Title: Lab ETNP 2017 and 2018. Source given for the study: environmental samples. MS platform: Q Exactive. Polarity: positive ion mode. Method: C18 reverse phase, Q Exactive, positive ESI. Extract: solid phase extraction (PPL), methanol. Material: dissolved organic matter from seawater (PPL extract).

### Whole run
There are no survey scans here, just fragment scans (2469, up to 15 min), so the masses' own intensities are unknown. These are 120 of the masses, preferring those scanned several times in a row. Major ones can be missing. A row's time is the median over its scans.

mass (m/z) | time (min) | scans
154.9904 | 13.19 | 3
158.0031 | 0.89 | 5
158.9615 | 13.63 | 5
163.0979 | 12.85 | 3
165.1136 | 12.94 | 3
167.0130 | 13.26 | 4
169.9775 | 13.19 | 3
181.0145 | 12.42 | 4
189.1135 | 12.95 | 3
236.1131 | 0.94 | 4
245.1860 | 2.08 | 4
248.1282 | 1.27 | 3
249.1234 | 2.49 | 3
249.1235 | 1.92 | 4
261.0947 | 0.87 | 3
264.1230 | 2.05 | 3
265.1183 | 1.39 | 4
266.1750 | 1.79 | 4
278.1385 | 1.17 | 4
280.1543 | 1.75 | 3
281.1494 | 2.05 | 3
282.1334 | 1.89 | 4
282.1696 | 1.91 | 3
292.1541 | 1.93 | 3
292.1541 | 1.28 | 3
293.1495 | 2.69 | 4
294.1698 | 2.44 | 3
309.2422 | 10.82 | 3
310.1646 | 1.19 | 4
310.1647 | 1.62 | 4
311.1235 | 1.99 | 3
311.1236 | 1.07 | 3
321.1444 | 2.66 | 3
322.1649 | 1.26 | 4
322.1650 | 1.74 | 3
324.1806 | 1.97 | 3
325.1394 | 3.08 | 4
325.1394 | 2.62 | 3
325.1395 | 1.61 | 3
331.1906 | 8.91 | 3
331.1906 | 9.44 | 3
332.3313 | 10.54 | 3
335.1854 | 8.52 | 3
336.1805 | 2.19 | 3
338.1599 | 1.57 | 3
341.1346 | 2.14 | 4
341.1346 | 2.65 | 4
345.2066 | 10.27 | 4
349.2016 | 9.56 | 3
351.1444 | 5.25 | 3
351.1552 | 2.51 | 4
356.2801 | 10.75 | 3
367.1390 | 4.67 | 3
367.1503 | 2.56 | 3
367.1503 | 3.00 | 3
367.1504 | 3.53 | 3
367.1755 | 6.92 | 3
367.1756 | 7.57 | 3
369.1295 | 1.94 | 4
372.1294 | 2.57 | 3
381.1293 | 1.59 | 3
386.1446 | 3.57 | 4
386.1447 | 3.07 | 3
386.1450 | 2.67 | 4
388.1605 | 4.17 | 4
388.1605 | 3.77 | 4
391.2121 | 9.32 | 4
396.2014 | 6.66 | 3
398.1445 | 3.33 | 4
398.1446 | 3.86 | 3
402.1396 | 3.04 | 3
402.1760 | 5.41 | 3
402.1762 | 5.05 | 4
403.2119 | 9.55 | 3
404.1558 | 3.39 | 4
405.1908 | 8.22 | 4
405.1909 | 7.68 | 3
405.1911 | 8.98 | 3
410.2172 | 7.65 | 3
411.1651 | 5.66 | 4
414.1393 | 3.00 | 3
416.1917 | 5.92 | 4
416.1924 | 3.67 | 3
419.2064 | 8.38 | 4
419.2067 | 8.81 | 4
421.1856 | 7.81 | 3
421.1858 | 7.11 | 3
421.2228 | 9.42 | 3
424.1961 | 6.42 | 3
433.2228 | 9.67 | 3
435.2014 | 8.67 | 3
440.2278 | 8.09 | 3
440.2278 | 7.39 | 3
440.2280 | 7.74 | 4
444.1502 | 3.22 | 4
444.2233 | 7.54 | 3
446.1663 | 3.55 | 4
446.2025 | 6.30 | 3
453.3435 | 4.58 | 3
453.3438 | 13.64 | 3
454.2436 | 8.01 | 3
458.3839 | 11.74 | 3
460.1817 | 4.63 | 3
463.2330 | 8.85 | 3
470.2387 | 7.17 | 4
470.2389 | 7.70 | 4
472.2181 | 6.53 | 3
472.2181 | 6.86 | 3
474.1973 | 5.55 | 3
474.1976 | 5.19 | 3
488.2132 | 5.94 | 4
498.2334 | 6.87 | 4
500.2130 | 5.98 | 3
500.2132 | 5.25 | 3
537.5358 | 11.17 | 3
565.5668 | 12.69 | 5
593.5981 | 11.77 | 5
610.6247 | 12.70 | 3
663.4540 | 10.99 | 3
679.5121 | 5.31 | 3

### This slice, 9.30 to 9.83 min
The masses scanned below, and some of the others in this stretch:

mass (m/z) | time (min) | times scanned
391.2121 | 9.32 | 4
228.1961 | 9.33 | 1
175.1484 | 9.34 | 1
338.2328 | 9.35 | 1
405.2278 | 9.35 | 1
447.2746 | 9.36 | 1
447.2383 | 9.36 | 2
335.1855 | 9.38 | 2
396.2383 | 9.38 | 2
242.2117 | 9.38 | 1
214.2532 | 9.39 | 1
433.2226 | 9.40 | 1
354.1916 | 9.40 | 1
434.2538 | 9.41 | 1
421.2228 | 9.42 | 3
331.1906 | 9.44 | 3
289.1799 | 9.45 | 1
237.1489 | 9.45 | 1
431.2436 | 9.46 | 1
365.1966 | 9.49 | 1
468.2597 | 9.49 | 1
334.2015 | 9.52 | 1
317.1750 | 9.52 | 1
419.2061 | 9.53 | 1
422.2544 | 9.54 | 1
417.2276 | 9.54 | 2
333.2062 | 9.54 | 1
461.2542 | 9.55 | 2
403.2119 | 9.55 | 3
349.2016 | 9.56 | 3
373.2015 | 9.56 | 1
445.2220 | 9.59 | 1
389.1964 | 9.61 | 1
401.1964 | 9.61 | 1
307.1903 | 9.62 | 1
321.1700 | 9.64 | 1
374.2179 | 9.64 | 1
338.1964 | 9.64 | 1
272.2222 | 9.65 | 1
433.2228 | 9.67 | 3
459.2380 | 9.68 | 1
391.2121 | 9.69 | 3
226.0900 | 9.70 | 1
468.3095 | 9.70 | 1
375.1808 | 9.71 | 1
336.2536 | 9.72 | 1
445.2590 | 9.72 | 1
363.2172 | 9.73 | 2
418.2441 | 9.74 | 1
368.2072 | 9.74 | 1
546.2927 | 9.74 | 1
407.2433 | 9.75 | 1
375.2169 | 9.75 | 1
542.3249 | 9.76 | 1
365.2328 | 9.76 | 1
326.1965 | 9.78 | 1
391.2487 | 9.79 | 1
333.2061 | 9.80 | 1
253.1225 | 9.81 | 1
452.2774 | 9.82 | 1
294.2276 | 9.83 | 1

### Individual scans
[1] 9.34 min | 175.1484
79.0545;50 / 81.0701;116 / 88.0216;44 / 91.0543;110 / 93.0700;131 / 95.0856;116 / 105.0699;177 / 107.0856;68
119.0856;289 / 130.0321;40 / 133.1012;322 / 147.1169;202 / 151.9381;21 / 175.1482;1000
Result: Composition C13H19+; not identified further. Possibly formed in the source.
Assigned peaks: 175.1482 C13H19+ precursor | 147.1169 C11H15+ (C2H4 lost) | 133.1012 C10H13+ (C3H6 lost) | 119.0856 C9H11+ (C4H8 lost) | 107.0856 C8H11+ (C5H8 lost) | 105.0699 C8H9+ (C5H10 lost) | 95.0856 C7H11+ (C6H8 lost) | 93.0700 C7H9+ (C6H10 lost) | 91.0543 C7H7+ (C6H12 lost) | 81.0701 C6H9+ (C7H10 lost) | 79.0545 C6H7+ (C7H12 lost)

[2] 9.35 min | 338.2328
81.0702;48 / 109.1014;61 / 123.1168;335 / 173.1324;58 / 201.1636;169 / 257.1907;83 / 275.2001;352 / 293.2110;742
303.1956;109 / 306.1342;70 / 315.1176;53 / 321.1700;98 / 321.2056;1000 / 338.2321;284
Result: Ion C19H32NO4+, likely [M+NH4]+ of C19H28O4; structure open.
Assigned peaks: 338.2321 C19H32NO4+ precursor | 321.2056 C19H29O4+ (NH3 lost) | 303.1956 C19H27O3+ (H2O + NH3 lost) | 293.2110 C18H29O3+ (CH3NO lost) | 275.2001 C18H27O2+ (CH5NO2 lost) | 257.1907 C18H25O+ | 201.1636 C15H21+ (C4H11NO4 lost) | 173.1324 C13H17+ (C6H15NO4 lost) | 123.1168 C9H15+ | 109.1014 C8H13+ | 81.0702 C6H9+

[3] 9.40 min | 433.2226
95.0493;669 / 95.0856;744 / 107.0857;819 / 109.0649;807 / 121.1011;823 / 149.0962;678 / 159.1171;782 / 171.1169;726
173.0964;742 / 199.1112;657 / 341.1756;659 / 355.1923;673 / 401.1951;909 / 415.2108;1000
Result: Ion C24H33O7+, likely [M+H]+ of C24H32O7; structure open.
Assigned peaks: 415.2108 C24H31O6+ (H2O lost) | 401.1951 C23H29O6+ (CH4O lost) | 355.1923 C22H27O4+ (C2H6O3 lost) | 341.1756 C21H25O4+ (C3H8O3 lost) | 199.1112 C14H15O+ | 173.0964 C12H13O+ | 171.1169 C13H15+ | 159.1171 C12H15+ | 149.0962 C10H13O+ | 121.1011 C9H13+ | 109.0649 C7H9O+ | 107.0857 C8H11+ | 95.0856 C7H11+ | 95.0493 C6H7O+

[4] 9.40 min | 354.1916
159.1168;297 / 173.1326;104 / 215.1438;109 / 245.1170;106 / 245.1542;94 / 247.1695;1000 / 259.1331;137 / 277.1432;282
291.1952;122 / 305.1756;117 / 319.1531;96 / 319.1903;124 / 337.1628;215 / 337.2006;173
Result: Ion C18H28NO6+, likely [M+NH4]+ of C18H24O6; structure open.
Assigned peaks: 319.1531 C18H23O5+ (H2O + NH3 lost) | 277.1432 C16H21O4+ (C2H7NO2 lost) | 259.1331 C16H19O3+ | 247.1695 C16H23O2+ (C2H5NO4 lost) | 245.1542 C16H21O2+ (C2H7NO4 lost) | 245.1170 C15H17O3+ | 215.1438 C15H19O+ (C3H9NO5 lost) | 173.1326 C13H17+ (C5H11NO6 lost) | 159.1168 C12H15+ (C6H13NO6 lost)

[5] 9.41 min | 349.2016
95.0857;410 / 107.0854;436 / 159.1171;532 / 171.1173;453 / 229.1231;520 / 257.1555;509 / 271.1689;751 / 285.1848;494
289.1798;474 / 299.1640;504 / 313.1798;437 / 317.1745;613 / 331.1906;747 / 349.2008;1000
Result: Composition C20H29O5+; not identified further.
Assigned peaks: 349.2008 C20H29O5+ precursor | 331.1906 C20H27O4+ (H2O lost) | 317.1745 C19H25O4+ (CH4O lost) | 313.1798 C20H25O3+ (2 H2O lost) | 299.1640 C19H23O3+ | 289.1798 C18H25O3+ (C2H4O2 lost) | 285.1848 C19H25O2+ (CH2O2 + H2O lost) | 271.1689 C18H23O2+ (C2H6O3 lost) | 229.1231 C15H17O2+ (C5H12O3 lost) | 171.1173 C13H15+ (C7H14O5 lost) | 159.1171 C12H15+ (C8H14O5 lost) | 107.0854 C8H11+ | 95.0857 C7H11+

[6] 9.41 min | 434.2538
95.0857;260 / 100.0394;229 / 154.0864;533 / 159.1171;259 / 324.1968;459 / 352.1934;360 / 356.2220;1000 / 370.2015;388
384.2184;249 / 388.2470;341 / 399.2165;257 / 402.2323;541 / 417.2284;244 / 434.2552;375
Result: Composition C24H36NO6+; not identified further.
Assigned peaks: 434.2552 C24H36NO6+ precursor | 417.2284 C24H33O6+ (NH3 lost) | 399.2165 C24H31O5+ (H2O + NH3 lost) | 388.2470 C23H34NO4+ (CH2O2 lost) | 384.2184 C23H30NO4+ | 370.2015 C22H28NO4+ | 356.2220 C22H30NO3+ (C2H6O3 lost) | 324.1968 C21H26NO2+ | 159.1171 C12H15+ | 154.0864 C8H12NO2+ | 100.0394 C4H6NO2+ | 95.0857 C7H11+

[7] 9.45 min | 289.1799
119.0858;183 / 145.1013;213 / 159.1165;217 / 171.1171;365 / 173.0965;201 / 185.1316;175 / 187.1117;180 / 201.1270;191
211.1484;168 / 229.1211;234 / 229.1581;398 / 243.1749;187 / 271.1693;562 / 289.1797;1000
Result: Composition C18H25O3+; not identified further.
Assigned peaks: 289.1797 C18H25O3+ precursor | 271.1693 C18H23O2+ (H2O lost) | 243.1749 C17H23O+ (CH2O2 lost) | 229.1581 C16H21O+ (C2H4O2 lost) | 211.1484 C16H19+ (C2H6O3 lost) | 201.1270 C14H17O+ (C4H8O2 lost) | 187.1117 C13H15O+ (C5H10O2 lost) | 185.1316 C14H17+ (C4H8O3 lost) | 173.0965 C12H13O+ (C6H12O2 lost) | 171.1171 C13H15+ (C5H10O3 lost) | 159.1165 C12H15+ (C6H10O3 lost) | 145.1013 C11H13+ (C7H12O3 lost) | 119.0858 C9H11+ (C9H14O3 lost)

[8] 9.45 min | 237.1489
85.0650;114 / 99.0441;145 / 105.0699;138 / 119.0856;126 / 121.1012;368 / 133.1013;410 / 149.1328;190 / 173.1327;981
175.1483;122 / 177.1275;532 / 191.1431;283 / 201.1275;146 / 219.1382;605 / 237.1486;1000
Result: Ion C14H21O3+, likely [M+H]+ of C14H20O3; structure open.
Assigned peaks: 237.1486 C14H21O3+ precursor | 219.1382 C14H19O2+ (H2O lost) | 201.1275 C14H17O+ (2 H2O lost) | 191.1431 C13H19O+ (CH2O2 lost) | 177.1275 C12H17O+ (C2H4O2 lost) | 175.1483 C13H19+ (CH2O3 lost) | 173.1327 C13H17+ (CH2O2 + H2O lost) | 149.1328 C11H17+ (C3H4O3 lost) | 133.1013 C10H13+ (C4H8O3 lost) | 121.1012 C9H13+ (C5H8O3 lost) | 119.0856 C9H11+ (C5H10O3 lost) | 105.0699 C8H9+ (C6H12O3 lost) | 99.0441 C5H7O2+ (C9H14O lost) | 85.0650 C5H9O+ (C9H12O2 lost)

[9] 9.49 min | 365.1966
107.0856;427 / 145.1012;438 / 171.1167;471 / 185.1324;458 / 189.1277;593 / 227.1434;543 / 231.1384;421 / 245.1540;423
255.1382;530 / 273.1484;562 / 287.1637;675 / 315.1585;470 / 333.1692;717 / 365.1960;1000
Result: Ion C20H29O6+, likely [M+H]+ of C20H28O6; structure open.
Assigned peaks: 365.1960 C20H29O6+ precursor | 333.1692 C19H25O5+ (CH4O lost) | 315.1585 C19H23O4+ | 287.1637 C18H23O3+ (C2H6O3 lost) | 273.1484 C17H21O3+ (C3H8O3 lost) | 255.1382 C17H19O2+ | 245.1540 C16H21O2+ (C4H8O4 lost) | 231.1384 C15H19O2+ (C5H10O4 lost) | 227.1434 C16H19O+ (C4H10O5 lost) | 189.1277 C13H17O+ (C7H12O5 lost) | 185.1324 C14H17+ (C6H12O6 lost) | 171.1167 C13H15+ (C7H14O6 lost) | 145.1012 C11H13+ | 107.0856 C8H11+

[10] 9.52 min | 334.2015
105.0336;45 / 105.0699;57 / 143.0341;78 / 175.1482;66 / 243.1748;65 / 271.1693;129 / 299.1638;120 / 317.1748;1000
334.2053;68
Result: Ion C19H28NO4+, likely [M+NH4]+ of C19H24O4; structure open.
Assigned peaks: 334.2053 C19H28NO4+ precursor | 317.1748 C19H25O4+ (NH3 lost) | 299.1638 C19H23O3+ (H2O + NH3 lost) | 271.1693 C18H23O2+ (CH5NO2 lost) | 243.1748 C17H23O+ (C2H5NO3 lost) | 175.1482 C13H19+ (C6H9NO4 lost) | 143.0341 C6H7O4+ (C13H21N lost) | 105.0699 C8H9+ | 105.0336 C7H5O+

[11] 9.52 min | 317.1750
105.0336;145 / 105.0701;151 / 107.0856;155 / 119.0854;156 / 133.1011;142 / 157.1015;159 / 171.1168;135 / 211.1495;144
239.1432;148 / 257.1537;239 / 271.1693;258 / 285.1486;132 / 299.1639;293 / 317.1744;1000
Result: Comes out with scan 10, and together they fit one molecule, C19H24O4, as [M+NH4]+ there and [M+H]+ here. That would make the ion C19H25O4+.
Assigned peaks: 317.1744 C19H25O4+ precursor | 299.1639 C19H23O3+ (H2O lost) | 285.1486 C18H21O3+ (CH4O lost) | 271.1693 C18H23O2+ (CH2O2 lost) | 257.1537 C17H21O2+ (C2H4O2 lost) | 239.1432 C17H19O+ (C2H6O3 lost) | 171.1168 C13H15+ (C6H10O4 lost) | 157.1015 C12H13+ (C7H12O4 lost) | 133.1011 C10H13+ (C9H12O4 lost) | 119.0854 C9H11+ (C10H14O4 lost) | 107.0856 C8H11+ | 105.0701 C8H9+ | 105.0336 C7H5O+

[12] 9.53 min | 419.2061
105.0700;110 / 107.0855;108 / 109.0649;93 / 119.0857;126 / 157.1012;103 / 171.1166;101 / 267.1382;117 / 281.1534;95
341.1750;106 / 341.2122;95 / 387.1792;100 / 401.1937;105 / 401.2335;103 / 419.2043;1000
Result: Composition C23H31O7+; not identified further.
Assigned peaks: 419.2043 C23H31O7+ precursor | 387.1792 C22H27O6+ (CH4O lost) | 341.2122 C22H29O3+ (CH2O4 lost) | 341.1750 C21H25O4+ (C2H6O3 lost) | 281.1534 C19H21O2+ (C4H10O5 lost) | 267.1382 C18H19O2+ (C5H12O5 lost) | 171.1166 C13H15+ | 157.1012 C12H13+ | 119.0857 C9H11+ | 109.0649 C7H9O+ | 107.0855 C8H11+ | 105.0700 C8H9+

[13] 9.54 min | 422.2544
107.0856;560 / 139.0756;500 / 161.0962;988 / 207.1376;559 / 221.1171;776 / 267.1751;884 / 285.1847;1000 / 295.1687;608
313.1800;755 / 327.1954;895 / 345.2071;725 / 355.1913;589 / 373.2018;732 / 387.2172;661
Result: Ion C23H36NO6+, likely [M+NH4]+ of C23H32O6; structure open.
Assigned peaks: 387.2172 C23H31O5+ (H2O + NH3 lost) | 373.2018 C22H29O5+ | 355.1913 C22H27O4+ | 345.2071 C21H29O4+ (C2H7NO2 lost) | 327.1954 C21H27O3+ | 313.1800 C20H25O3+ | 295.1687 C20H23O2+ | 285.1847 C19H25O2+ (C4H11NO4 lost) | 221.1171 C13H17O3+ | 207.1376 C13H19O2+ | 161.0962 C11H13O+ | 139.0756 C8H11O2+ | 107.0856 C8H11+

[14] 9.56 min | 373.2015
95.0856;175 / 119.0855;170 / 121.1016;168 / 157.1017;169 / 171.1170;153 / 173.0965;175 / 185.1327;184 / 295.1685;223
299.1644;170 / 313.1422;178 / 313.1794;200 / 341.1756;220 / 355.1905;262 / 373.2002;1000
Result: Composition C22H29O5+; not identified further.
Assigned peaks: 373.2002 C22H29O5+ precursor | 355.1905 C22H27O4+ (H2O lost) | 341.1756 C21H25O4+ (CH4O lost) | 313.1794 C20H25O3+ (C2H4O2 lost) | 313.1422 C19H21O4+ (C3H8O lost) | 299.1644 C19H23O3+ (C3H6O2 lost) | 295.1685 C20H23O2+ (C2H6O3 lost) | 185.1327 C14H17+ (C8H12O5 lost) | 173.0965 C12H13O+ | 171.1170 C13H15+ | 157.1017 C12H13+ | 121.1016 C9H13+ | 119.0855 C9H11+ | 95.0856 C7H11+

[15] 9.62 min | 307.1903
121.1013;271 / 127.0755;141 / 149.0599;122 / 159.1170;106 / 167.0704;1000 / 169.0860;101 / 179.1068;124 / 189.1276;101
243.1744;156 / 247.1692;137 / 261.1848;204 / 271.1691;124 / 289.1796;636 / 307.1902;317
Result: Composition C18H27O4+; not identified further.
Assigned peaks: 307.1902 C18H27O4+ precursor | 289.1796 C18H25O3+ (H2O lost) | 271.1691 C18H23O2+ (2 H2O lost) | 261.1848 C17H25O2+ (CH2O2 lost) | 247.1692 C16H23O2+ (C2H4O2 lost) | 243.1744 C17H23O+ (CH2O2 + H2O lost) | 189.1276 C13H17O+ (C5H10O3 lost) | 179.1068 C11H15O2+ (C7H12O2 lost) | 169.0860 C9H13O3+ (C9H14O lost) | 167.0704 C9H11O3+ (C9H16O lost) | 159.1170 C12H15+ (C6H12O4 lost) | 149.0599 C9H9O2+ (C9H18O2 lost) | 127.0755 C7H11O2+ (C11H16O2 lost) | 121.1013 C9H13+ (C9H14O4 lost)

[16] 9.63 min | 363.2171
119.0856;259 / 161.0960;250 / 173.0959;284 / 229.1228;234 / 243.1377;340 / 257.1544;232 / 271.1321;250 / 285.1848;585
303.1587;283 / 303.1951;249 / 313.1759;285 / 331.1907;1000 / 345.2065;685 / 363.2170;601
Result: Ion C21H31O5+, likely [M+H]+ of C21H30O5; structure open.
Assigned peaks: 363.2170 C21H31O5+ precursor | 345.2065 C21H29O4+ (H2O lost) | 331.1907 C20H27O4+ (CH4O lost) | 303.1951 C19H27O3+ (C2H4O2 lost) | 303.1587 C18H23O4+ (C3H8O lost) | 285.1848 C19H25O2+ (C2H6O3 lost) | 257.1544 C17H21O2+ (C4H10O3 lost) | 243.1377 C16H19O2+ (C5H12O3 lost) | 229.1228 C15H17O2+ (C6H14O3 lost) | 173.0959 C12H13O+ (C9H18O4 lost) | 161.0960 C11H13O+ | 119.0856 C9H11+

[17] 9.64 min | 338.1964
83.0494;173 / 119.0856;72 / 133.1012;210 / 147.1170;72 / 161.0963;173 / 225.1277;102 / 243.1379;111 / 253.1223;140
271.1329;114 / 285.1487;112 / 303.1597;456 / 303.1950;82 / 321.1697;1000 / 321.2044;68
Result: Ion C18H28NO5+, likely [M+NH4]+ of C18H24O5; structure open.
Assigned peaks: 321.1697 C18H25O5+ (NH3 lost) | 303.1597 C18H23O4+ (H2O + NH3 lost) | 285.1487 C18H21O3+ (2 H2O + NH3 lost) | 271.1329 C17H19O3+ | 253.1223 C17H17O2+ | 243.1379 C16H19O2+ | 225.1277 C16H17O+ | 161.0963 C11H13O+ (C7H15NO4 lost) | 147.1170 C11H15+ (C7H13NO5 lost) | 133.1012 C10H13+ | 119.0856 C9H11+ | 83.0494 C5H7O+

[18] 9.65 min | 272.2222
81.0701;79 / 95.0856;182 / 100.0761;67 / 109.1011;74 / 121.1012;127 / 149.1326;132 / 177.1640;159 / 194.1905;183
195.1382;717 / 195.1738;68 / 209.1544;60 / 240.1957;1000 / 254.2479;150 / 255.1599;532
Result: Composition C15H30NO3+; not identified further.
Assigned peaks: 240.1957 C14H26NO2+ (CH4O lost) | 209.1544 C13H21O2+ | 195.1738 C13H23O+ (C2H7NO2 lost) | 195.1382 C12H19O2+ | 194.1905 C13H24N+ (C2H6O3 lost) | 177.1640 C13H21+ | 149.1326 C11H17+ | 121.1012 C9H13+ | 109.1011 C8H13+ (C7H17NO3 lost) | 100.0761 C5H10NO+ (C10H20O2 lost) | 95.0856 C7H11+ (C8H19NO3 lost) | 81.0701 C6H9+ (C9H21NO3 lost)

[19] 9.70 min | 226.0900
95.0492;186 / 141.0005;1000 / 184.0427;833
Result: Ion C11H16NO2S+, likely [M+H]+ of C11H15NO2S; structure open. Likely class: Benzene and substituted derivatives.
Ranked candidates for C11H15NO2S [M+H]+: 0.16 N-pent-4-en-2-ylbenzenesulfonamide, C=CCC(C)NS(=O)(=O)c1ccccc1 | 0.84 something else
Assigned peaks: 184.0427 C8H10NO2S+ (C3H6 lost) | 141.0005 C6H5O2S+ (C5H11N lost) | 95.0492 C6H7O+ (C5H9NOS lost)

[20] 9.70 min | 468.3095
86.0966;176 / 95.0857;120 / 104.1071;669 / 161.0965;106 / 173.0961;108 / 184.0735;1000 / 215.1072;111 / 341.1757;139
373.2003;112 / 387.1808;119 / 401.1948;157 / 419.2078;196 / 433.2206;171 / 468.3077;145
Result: lysophosphatidylcholine; LPC 14:0; C22H46NO7P; [M+H]+.
Assigned peaks: 468.3077 C22H47NO7P+ precursor | 215.1072 C14H15O2+ | 184.0735 C5H15NO4P+ | 173.0961 C12H13O+ | 161.0965 C11H13O+ | 104.1071 C5H14NO+ | 95.0857 C7H11+ | 86.0966 C5H12N+

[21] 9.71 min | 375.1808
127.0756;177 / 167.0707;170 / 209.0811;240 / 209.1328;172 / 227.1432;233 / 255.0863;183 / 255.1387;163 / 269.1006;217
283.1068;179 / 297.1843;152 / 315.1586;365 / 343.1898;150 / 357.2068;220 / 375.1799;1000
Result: Composition C21H27O6+; not identified further.
Assigned peaks: 375.1799 C21H27O6+ precursor | 315.1586 C19H23O4+ (C2H4O2 lost) | 297.1843 C20H25O2+ (CH2O4 lost) | 255.1387 C17H19O2+ (C4H8O4 lost) | 255.0863 C12H15O6+ (C9H12 lost) | 227.1432 C16H19O+ (C5H8O5 lost) | 209.1328 C16H17+ (C5H10O6 lost) | 209.0811 C11H13O4+ (C10H14O2 lost) | 167.0707 C9H11O3+ | 127.0756 C7H11O2+

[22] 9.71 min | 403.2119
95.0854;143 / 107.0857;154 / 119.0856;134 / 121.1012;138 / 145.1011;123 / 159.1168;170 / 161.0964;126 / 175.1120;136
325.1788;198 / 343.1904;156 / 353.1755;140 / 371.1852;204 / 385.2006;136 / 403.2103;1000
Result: Composition C23H31O6+; not identified further.
Assigned peaks: 403.2103 C23H31O6+ precursor | 385.2006 C23H29O5+ (H2O lost) | 371.1852 C22H27O5+ (CH4O lost) | 353.1755 C22H25O4+ | 343.1904 C21H27O4+ (C2H4O2 lost) | 325.1788 C21H25O3+ (C2H6O3 lost) | 175.1120 C12H15O+ | 161.0964 C11H13O+ | 159.1168 C12H15+ | 145.1011 C11H13+ | 121.1012 C9H13+ | 119.0856 C9H11+ | 107.0857 C8H11+ | 95.0854 C7H11+

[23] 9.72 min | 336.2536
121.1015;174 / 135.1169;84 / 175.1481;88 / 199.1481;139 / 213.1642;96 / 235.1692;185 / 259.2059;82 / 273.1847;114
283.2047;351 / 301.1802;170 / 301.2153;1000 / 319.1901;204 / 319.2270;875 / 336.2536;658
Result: Ion C20H34NO3+, likely [M+NH4]+ of C20H30O3; structure open.
Assigned peaks: 336.2536 C20H34NO3+ precursor | 319.2270 C20H31O3+ (NH3 lost) | 301.2153 C20H29O2+ (H2O + NH3 lost) | 283.2047 C20H27O+ (2 H2O + NH3 lost) | 273.1847 C18H25O2+ | 259.2059 C18H27O+ (C2H7NO2 lost) | 235.1692 C15H23O2+ (C5H11NO lost) | 175.1481 C13H19+ (C7H15NO3 lost) | 135.1169 C10H15+ | 121.1015 C9H13+

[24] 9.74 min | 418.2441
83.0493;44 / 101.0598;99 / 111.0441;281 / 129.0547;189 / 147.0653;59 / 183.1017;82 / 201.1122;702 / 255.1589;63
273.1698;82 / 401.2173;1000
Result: Composition C20H36NO8+; not identified further. Likely class: Carboxylic acids and derivatives.
Assigned peaks: 401.2173 C20H33O8+ (NH3 lost) | 273.1698 C14H25O5+ (C6H11NO3 lost) | 255.1589 C14H23O4+ (C6H13NO4 lost) | 201.1122 C10H17O4+ | 183.1017 C10H15O3+ | 147.0653 C6H11O4+ | 129.0547 C6H9O3+ | 111.0441 C6H7O2+ | 101.0598 C5H9O2+ | 83.0493 C5H7O+

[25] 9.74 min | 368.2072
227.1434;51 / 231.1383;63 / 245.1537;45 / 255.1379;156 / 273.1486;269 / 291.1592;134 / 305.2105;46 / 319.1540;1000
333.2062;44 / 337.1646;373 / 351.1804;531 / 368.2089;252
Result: Ion C19H30NO6+, likely [M+NH4]+ of C19H26O6; structure open.
Assigned peaks: 368.2089 C19H30NO6+ precursor | 351.1804 C19H27O6+ (NH3 lost) | 337.1646 C18H25O6+ (CH5N lost) | 319.1540 C18H23O5+ | 291.1592 C17H23O4+ (C2H7NO2 lost) | 273.1486 C17H21O3+ | 255.1379 C17H19O2+ | 245.1537 C16H21O2+ (C3H9NO4 lost) | 231.1383 C15H19O2+ (C4H11NO4 lost) | 227.1434 C16H19O+

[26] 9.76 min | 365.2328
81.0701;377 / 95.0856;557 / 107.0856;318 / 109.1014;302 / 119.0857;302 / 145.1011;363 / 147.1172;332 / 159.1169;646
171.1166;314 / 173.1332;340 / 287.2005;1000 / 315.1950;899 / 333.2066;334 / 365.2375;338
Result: Ion C21H33O5+, likely [M+H]+ of C21H32O5; structure open.
Assigned peaks: 333.2066 C20H29O4+ (CH4O lost) | 315.1950 C20H27O3+ | 287.2005 C19H27O2+ (C2H6O3 lost) | 173.1332 C13H17+ (C8H16O5 lost) | 171.1166 C13H15+ (C8H18O5 lost) | 159.1169 C12H15+ | 147.1172 C11H15+ | 145.1011 C11H13+ | 119.0857 C9H11+ | 109.1014 C8H13+ | 107.0856 C8H11+ | 95.0856 C7H11+ | 81.0701 C6H9+

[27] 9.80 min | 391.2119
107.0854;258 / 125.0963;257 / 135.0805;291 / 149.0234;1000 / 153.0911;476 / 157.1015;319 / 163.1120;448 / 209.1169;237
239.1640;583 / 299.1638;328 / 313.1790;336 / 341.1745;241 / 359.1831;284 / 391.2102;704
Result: Composition C22H31O6+; not identified further.
Assigned peaks: 391.2102 C22H31O6+ precursor | 341.1745 C21H25O4+ | 313.1790 C20H25O3+ (C2H6O3 lost) | 299.1638 C19H23O3+ (C3H8O3 lost) | 239.1640 C14H23O3+ (C8H8O3 lost) | 209.1169 C12H17O3+ (C10H14O3 lost) | 163.1120 C11H15O+ | 157.1015 C12H13+ | 153.0911 C9H13O2+ | 149.0234 C8H5O3+ | 135.0805 C9H11O+ | 125.0963 C8H13O+ | 107.0854 C8H11+

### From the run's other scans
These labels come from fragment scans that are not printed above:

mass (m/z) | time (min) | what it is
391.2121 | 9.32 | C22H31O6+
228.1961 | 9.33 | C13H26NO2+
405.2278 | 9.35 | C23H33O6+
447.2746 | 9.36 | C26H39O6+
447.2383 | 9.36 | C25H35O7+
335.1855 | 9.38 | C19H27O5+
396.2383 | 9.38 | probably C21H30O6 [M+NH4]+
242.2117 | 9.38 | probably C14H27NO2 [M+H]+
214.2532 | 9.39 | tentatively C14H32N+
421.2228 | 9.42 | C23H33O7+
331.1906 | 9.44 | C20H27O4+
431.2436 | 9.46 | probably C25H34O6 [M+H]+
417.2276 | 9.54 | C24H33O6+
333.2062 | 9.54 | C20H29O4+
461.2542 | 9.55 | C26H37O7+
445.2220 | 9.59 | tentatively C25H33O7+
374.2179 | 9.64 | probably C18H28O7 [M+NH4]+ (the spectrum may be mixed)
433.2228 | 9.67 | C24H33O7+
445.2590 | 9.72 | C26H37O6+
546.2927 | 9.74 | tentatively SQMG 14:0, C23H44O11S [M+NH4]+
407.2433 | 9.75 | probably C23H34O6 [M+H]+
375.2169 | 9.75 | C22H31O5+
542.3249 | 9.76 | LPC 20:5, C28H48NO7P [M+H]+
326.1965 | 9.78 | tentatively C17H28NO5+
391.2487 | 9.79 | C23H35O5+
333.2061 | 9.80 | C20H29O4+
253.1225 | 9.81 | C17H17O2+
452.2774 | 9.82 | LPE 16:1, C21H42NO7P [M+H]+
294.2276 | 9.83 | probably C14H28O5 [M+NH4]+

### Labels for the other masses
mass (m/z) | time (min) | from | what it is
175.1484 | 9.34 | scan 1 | C13H19+
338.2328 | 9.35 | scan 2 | probably C19H28O4 [M+NH4]+
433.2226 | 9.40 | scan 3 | probably C24H32O7 [M+H]+
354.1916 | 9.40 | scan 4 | probably C18H24O6 [M+NH4]+
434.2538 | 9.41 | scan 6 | C24H36NO6+
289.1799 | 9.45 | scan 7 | C18H25O3+
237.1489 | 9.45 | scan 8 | probably C14H20O3 [M+H]+
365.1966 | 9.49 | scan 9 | probably C20H28O6 [M+H]+
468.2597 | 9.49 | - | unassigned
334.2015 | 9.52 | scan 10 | probably C19H24O4 [M+NH4]+
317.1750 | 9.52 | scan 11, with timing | probably [M+H]+ of the molecule that gives 334.2015 (C19H24O4)
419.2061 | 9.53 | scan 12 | C23H31O7+
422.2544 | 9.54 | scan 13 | probably C23H32O6 [M+NH4]+
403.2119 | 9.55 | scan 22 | C23H31O6+
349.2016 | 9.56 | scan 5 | C20H29O5+
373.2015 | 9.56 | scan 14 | C22H29O5+
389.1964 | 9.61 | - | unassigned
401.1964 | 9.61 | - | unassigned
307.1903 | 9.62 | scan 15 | C18H27O4+
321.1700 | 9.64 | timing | probably [M+H]+ of the molecule that gives 338.1964 (C18H24O5)
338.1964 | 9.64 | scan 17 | probably C18H24O5 [M+NH4]+
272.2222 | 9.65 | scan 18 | C15H30NO3+
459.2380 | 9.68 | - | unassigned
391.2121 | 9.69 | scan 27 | C22H31O6+
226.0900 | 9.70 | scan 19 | probably C11H15NO2S [M+H]+
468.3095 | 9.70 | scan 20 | LPC 14:0, C22H46NO7P [M+H]+
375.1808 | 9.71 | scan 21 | C21H27O6+
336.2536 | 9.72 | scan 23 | probably C20H30O3 [M+NH4]+
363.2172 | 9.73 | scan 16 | probably C21H30O5 [M+H]+
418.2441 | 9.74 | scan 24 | C20H36NO8+
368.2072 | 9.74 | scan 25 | probably C19H26O6 [M+NH4]+
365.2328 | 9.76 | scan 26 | probably C21H32O5 [M+H]+

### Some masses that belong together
- At 9.52 min, 2 masses probably come from one molecule, C19H24O4: 334.2015 [M+NH4]+ and 317.1750 [M+H]+.
- At 9.64 min, 2 masses probably come from one molecule, C18H24O5: 338.1964 [M+NH4]+ and 321.1700 [M+H]+.